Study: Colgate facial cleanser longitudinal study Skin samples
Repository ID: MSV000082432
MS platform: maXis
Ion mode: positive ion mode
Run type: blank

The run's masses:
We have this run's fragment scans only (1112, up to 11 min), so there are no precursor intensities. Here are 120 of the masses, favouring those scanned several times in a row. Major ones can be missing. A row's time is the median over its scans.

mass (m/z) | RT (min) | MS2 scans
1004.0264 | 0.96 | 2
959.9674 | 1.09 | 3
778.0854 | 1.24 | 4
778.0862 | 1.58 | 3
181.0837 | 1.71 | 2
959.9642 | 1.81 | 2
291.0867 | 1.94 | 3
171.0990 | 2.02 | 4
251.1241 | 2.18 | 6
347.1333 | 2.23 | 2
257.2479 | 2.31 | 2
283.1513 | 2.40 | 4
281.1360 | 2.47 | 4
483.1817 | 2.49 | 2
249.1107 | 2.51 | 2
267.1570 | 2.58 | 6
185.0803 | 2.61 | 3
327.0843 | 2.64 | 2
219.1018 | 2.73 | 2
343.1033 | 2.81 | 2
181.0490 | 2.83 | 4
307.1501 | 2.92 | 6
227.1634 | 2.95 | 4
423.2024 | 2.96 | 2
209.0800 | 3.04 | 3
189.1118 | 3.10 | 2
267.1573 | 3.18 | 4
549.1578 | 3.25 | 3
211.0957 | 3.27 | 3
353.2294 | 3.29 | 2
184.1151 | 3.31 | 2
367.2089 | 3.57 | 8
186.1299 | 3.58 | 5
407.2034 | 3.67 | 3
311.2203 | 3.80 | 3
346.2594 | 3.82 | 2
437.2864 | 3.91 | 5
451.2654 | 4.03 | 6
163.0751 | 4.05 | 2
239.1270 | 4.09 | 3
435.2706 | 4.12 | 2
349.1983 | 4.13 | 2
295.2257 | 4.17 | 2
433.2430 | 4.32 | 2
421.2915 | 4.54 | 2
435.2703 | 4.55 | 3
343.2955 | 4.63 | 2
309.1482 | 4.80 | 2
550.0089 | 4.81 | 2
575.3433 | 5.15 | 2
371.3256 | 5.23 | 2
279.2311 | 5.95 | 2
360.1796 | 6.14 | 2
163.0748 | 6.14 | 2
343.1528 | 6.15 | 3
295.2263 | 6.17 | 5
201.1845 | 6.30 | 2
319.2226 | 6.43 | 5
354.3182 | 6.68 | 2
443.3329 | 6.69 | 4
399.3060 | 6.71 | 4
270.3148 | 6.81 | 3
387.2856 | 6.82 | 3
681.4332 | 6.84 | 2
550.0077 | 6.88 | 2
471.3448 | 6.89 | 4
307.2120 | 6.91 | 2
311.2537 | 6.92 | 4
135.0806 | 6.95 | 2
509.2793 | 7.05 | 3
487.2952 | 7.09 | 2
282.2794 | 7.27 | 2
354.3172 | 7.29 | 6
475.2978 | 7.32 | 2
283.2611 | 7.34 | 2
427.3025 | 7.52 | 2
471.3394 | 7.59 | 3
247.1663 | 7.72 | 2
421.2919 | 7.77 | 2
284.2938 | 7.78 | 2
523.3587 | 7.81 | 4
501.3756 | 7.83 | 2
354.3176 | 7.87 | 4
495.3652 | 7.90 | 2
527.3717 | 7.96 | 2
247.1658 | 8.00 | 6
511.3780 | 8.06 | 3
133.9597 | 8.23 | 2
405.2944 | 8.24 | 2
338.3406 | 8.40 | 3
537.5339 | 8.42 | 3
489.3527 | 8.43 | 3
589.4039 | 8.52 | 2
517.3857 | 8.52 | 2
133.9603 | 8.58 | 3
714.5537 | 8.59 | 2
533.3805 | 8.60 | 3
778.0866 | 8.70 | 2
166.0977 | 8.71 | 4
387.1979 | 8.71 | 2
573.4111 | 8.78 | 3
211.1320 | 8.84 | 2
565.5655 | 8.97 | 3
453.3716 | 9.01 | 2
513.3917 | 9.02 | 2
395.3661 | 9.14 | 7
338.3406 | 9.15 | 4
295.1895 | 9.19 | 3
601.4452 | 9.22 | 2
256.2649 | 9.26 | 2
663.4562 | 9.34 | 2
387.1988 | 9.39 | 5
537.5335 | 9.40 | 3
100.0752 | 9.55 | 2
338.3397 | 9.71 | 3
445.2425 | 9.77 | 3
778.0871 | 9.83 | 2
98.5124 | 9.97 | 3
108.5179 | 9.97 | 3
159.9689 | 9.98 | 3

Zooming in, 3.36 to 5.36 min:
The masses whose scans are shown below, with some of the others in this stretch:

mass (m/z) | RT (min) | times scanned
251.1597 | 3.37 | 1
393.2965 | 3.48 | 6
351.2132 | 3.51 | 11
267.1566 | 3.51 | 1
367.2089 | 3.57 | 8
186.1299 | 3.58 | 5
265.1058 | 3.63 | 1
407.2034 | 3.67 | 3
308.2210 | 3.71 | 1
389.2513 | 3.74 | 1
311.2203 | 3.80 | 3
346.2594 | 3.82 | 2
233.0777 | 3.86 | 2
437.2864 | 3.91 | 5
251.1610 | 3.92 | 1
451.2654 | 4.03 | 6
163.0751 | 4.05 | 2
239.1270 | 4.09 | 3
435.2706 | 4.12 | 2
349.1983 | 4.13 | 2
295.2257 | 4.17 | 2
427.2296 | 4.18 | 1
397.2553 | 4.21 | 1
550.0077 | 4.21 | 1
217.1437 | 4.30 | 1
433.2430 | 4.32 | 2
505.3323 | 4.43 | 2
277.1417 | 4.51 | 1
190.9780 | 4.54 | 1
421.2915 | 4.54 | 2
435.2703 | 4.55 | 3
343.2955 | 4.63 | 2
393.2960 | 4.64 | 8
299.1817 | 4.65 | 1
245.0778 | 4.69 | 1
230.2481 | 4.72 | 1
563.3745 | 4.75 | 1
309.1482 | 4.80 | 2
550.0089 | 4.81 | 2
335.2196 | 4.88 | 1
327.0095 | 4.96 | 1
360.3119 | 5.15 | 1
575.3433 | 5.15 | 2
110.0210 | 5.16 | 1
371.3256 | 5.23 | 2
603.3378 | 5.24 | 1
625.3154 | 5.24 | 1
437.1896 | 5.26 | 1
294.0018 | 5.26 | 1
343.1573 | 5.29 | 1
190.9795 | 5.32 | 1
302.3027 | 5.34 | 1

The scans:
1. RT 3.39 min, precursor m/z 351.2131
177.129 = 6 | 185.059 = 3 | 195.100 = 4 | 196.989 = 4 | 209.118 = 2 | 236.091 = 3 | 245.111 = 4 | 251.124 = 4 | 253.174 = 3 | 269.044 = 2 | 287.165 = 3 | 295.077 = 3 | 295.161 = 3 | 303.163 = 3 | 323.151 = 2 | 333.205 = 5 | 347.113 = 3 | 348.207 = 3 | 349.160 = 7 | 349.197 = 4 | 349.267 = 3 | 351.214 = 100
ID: Ion formula probably C20H31O5+. A better scan would help confirm this.

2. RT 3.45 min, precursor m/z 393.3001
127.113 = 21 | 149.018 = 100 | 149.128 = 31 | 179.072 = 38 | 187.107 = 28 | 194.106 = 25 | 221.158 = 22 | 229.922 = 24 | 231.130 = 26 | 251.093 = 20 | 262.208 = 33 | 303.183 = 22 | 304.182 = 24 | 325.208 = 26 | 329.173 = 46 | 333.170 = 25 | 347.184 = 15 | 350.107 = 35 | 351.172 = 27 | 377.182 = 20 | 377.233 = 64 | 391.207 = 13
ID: Ion formula probably C22H42NaO4+. This ion alone may not settle the call. Some main peaks are unassigned, so the spectrum may be mixed.

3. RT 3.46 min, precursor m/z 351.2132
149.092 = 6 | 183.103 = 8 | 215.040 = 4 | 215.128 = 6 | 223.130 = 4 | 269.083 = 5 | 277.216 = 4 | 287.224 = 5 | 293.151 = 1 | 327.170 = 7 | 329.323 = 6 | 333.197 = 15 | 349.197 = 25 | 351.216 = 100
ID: Ion formula probably C20H31O5+. A better scan would help confirm this.

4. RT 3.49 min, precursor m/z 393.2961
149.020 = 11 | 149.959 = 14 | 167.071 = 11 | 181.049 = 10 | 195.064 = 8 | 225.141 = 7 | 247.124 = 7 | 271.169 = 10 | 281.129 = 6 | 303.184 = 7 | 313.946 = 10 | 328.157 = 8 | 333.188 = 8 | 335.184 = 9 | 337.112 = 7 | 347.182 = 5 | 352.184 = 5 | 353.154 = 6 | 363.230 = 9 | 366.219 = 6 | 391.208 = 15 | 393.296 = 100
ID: Ion formula probably C22H42NaO4+. This ion alone may not settle the call.

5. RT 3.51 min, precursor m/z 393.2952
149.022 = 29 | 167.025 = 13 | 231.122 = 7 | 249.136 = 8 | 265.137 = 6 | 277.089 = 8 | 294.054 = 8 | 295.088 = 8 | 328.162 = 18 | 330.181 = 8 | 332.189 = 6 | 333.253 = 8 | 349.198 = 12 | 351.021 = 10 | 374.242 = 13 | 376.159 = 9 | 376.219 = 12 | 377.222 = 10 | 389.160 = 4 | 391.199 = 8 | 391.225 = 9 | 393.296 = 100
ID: Ion formula probably C22H42NaO4+. This ion alone may not settle the call.

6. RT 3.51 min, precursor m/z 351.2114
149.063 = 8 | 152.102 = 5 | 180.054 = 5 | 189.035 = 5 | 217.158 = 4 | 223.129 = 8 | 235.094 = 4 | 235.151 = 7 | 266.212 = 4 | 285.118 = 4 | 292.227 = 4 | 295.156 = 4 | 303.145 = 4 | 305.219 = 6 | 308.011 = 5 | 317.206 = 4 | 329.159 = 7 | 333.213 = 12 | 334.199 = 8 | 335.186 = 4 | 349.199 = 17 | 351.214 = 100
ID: Ion formula probably C18H32NaO5+. This ion alone may not settle the call.

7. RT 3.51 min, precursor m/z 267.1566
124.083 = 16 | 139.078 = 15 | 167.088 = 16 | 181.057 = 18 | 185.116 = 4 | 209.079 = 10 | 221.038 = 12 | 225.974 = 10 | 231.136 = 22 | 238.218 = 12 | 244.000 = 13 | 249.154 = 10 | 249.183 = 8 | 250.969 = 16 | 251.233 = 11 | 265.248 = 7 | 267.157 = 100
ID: Ion formula probably C15H23O4+. A better scan would help confirm this.

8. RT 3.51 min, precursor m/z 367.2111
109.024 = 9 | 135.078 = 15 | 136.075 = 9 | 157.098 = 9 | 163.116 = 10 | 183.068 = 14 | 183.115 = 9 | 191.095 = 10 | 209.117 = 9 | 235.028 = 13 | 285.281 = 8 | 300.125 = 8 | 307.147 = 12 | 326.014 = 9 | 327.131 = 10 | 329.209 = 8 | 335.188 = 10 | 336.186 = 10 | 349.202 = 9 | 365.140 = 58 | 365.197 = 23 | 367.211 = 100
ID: Ion formula probably C20H31O6+. A better scan would help confirm this.

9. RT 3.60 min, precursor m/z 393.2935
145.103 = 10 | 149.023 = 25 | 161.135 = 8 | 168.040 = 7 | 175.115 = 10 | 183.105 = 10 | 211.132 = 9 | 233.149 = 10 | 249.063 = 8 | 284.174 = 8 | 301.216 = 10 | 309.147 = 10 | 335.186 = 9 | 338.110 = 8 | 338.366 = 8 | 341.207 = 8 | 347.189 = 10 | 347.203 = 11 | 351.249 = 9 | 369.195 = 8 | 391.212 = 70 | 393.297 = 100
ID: Ion formula probably C22H42NaO4+. This ion alone may not settle the call.

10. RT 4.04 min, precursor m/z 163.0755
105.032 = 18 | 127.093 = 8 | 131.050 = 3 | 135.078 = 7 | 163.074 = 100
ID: Ion formula C10H11O2+; adduct and structure open. May be an in-source fragment.
Peak formulas, by exact mass: 105.032: C7H5O+ (loss of C3H6O); 131.050: C9H7O+ (loss of CH4O); 163.074: C10H11O2+ (precursor)

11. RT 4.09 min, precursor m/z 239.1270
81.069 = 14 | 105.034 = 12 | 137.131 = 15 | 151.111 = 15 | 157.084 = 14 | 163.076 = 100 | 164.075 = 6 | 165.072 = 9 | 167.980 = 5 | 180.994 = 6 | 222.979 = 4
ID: C13H19O4+; most likely C13H18O4 as [M+H]+. No structure assigned. Likely class: Benzene and substituted derivatives.
Peak formulas, by exact mass: 81.069: C6H9+; 105.034: C7H5O+; 137.131: C10H17+; 151.111: C10H15O+ (loss of C3H4O3); 163.076: C10H11O2+ (loss of C3H8O2)

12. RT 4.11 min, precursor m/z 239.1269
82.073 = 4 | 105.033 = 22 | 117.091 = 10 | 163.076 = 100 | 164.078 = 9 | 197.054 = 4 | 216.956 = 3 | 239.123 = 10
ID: C13H19O4+; most likely C13H18O4 as [M+H]+. No structure assigned. Likely class: Benzene and substituted derivatives.
Peak formulas, by exact mass: 105.033: C7H5O+; 117.091: C6H13O2+; 163.076: C10H11O2+ (loss of C3H8O2)

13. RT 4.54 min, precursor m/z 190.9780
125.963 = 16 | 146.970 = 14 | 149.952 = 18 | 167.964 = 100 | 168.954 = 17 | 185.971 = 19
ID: Likely inorganic or metal-containing ion. A better scan would help confirm this.

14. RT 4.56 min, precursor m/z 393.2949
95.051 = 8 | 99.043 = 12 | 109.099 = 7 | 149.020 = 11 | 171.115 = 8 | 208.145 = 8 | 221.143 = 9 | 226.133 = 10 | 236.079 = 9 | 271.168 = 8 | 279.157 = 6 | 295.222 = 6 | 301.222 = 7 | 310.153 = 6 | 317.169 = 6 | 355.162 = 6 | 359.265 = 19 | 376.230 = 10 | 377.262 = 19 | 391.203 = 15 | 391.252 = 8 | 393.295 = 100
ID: Ion formula probably C22H42NaO4+. This ion alone may not settle the call.

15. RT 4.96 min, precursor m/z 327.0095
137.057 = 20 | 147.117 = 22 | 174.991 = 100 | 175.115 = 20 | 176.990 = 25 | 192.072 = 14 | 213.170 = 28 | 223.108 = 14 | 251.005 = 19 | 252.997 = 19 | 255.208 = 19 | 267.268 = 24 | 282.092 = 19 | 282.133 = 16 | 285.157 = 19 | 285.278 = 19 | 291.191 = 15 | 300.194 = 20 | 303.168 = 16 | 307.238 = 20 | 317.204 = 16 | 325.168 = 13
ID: Ion formula C9H19Cl3O4P+; adduct and structure open. A better scan would help confirm this. Some main peaks are unassigned, so the spectrum may be mixed.

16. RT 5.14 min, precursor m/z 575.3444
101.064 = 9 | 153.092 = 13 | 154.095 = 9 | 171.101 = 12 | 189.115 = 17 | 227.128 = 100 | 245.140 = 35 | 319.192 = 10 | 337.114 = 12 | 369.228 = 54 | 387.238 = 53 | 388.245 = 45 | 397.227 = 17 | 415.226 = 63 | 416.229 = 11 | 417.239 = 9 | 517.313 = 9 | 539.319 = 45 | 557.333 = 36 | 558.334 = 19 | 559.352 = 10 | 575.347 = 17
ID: C29H51O11+; most likely C29H50O11 as [M+H]+. No structure assigned. Likely class: Glycerolipids.
Peak formulas, by exact mass: 153.092: C9H13O2+; 171.101: C9H15O3+; 227.128: C12H19O4+; 245.140: C12H21O5+; 337.114: C13H21O10+; 369.228: C20H33O6+; 387.238: C20H35O7+; 539.319: C29H47O9+ (loss of 2 H2O); 557.333: C29H49O10+ (loss of H2O); 575.347: C29H51O11+ (precursor)

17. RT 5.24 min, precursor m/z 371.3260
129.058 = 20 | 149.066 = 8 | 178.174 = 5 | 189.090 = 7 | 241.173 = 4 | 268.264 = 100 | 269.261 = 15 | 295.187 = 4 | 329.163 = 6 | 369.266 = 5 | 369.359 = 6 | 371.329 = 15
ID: Ion formula C21H43N2O3+; adduct and structure open. Likely class: Carboxylic acids and derivatives.
Peak formulas, by exact mass: 268.264: C17H34NO+; 371.329: C21H43N2O3+ (precursor)

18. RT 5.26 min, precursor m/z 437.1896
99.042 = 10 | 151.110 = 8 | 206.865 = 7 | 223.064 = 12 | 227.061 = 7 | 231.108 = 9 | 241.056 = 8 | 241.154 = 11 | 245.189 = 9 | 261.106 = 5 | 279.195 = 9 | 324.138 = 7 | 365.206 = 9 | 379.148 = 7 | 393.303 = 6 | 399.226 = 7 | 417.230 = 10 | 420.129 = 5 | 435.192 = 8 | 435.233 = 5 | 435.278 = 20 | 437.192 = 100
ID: Ion formula probably C24H30NaO6+. A better scan would help confirm this.

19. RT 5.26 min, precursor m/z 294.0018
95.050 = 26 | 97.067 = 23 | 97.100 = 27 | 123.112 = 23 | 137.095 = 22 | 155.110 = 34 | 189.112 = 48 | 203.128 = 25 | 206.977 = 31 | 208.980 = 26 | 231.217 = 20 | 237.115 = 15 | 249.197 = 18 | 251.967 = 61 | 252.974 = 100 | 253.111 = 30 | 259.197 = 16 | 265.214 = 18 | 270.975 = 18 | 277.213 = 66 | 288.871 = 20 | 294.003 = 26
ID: Unassigned.

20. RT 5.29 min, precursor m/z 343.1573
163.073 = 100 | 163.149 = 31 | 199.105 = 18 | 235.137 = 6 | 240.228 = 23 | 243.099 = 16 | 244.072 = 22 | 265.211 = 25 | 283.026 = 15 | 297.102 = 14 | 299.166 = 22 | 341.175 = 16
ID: Neutral losses: CO2 to 299.166. Low-mass fragments fit 163.149 C12H19+.

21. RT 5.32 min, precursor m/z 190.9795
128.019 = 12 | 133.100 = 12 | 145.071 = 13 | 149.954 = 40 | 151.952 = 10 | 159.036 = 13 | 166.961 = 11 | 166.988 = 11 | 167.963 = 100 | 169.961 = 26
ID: Likely inorganic or metal-containing ion.

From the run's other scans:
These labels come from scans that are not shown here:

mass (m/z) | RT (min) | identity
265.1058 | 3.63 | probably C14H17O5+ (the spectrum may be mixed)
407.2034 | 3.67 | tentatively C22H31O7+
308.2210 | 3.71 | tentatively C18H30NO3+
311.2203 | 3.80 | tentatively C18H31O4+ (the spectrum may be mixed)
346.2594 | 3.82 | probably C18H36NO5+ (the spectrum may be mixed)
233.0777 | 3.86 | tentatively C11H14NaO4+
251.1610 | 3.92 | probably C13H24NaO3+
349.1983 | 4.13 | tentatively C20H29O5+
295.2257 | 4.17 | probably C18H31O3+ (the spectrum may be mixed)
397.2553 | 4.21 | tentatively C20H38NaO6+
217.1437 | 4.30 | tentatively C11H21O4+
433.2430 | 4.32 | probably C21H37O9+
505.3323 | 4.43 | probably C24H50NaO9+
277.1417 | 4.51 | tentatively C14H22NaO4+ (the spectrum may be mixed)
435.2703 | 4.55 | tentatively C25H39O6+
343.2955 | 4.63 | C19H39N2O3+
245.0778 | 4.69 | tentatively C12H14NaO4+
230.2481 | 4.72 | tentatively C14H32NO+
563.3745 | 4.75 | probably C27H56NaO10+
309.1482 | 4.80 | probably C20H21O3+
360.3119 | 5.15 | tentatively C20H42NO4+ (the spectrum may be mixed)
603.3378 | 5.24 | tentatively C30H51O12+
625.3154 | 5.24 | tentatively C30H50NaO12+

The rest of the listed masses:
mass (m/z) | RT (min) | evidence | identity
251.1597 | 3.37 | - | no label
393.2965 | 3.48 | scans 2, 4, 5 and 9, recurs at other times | tentatively C22H42NaO4+ (the spectrum may be mixed) (perhaps background, or a peak's tail)
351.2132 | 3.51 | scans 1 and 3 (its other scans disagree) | tentatively C20H31O5+
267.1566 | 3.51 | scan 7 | tentatively C15H23O4+
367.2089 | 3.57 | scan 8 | tentatively C20H31O6+
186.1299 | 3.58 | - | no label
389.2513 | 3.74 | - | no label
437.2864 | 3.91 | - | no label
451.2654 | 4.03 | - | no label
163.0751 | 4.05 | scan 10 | C10H11O2+
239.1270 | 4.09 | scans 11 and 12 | probably C13H18O4 [M+H]+
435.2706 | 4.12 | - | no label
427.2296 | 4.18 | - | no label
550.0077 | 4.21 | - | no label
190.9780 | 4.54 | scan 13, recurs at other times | probably an inorganic or metal-containing ion (perhaps background, or a peak's tail)
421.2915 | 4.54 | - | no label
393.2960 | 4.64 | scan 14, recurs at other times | tentatively C22H42NaO4+ (perhaps background, or a peak's tail)
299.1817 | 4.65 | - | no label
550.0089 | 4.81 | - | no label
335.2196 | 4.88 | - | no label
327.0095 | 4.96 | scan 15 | probably C9H19Cl3O4P+ (the spectrum may be mixed)
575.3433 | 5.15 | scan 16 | probably C29H50O11 [M+H]+
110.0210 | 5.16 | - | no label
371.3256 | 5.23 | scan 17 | C21H43N2O3+
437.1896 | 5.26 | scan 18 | tentatively C24H30NaO6+
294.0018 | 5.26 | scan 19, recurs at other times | no label (perhaps background, or a peak's tail)
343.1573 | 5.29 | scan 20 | no label
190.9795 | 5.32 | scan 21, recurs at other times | probably an inorganic or metal-containing ion (perhaps background, or a peak's tail)
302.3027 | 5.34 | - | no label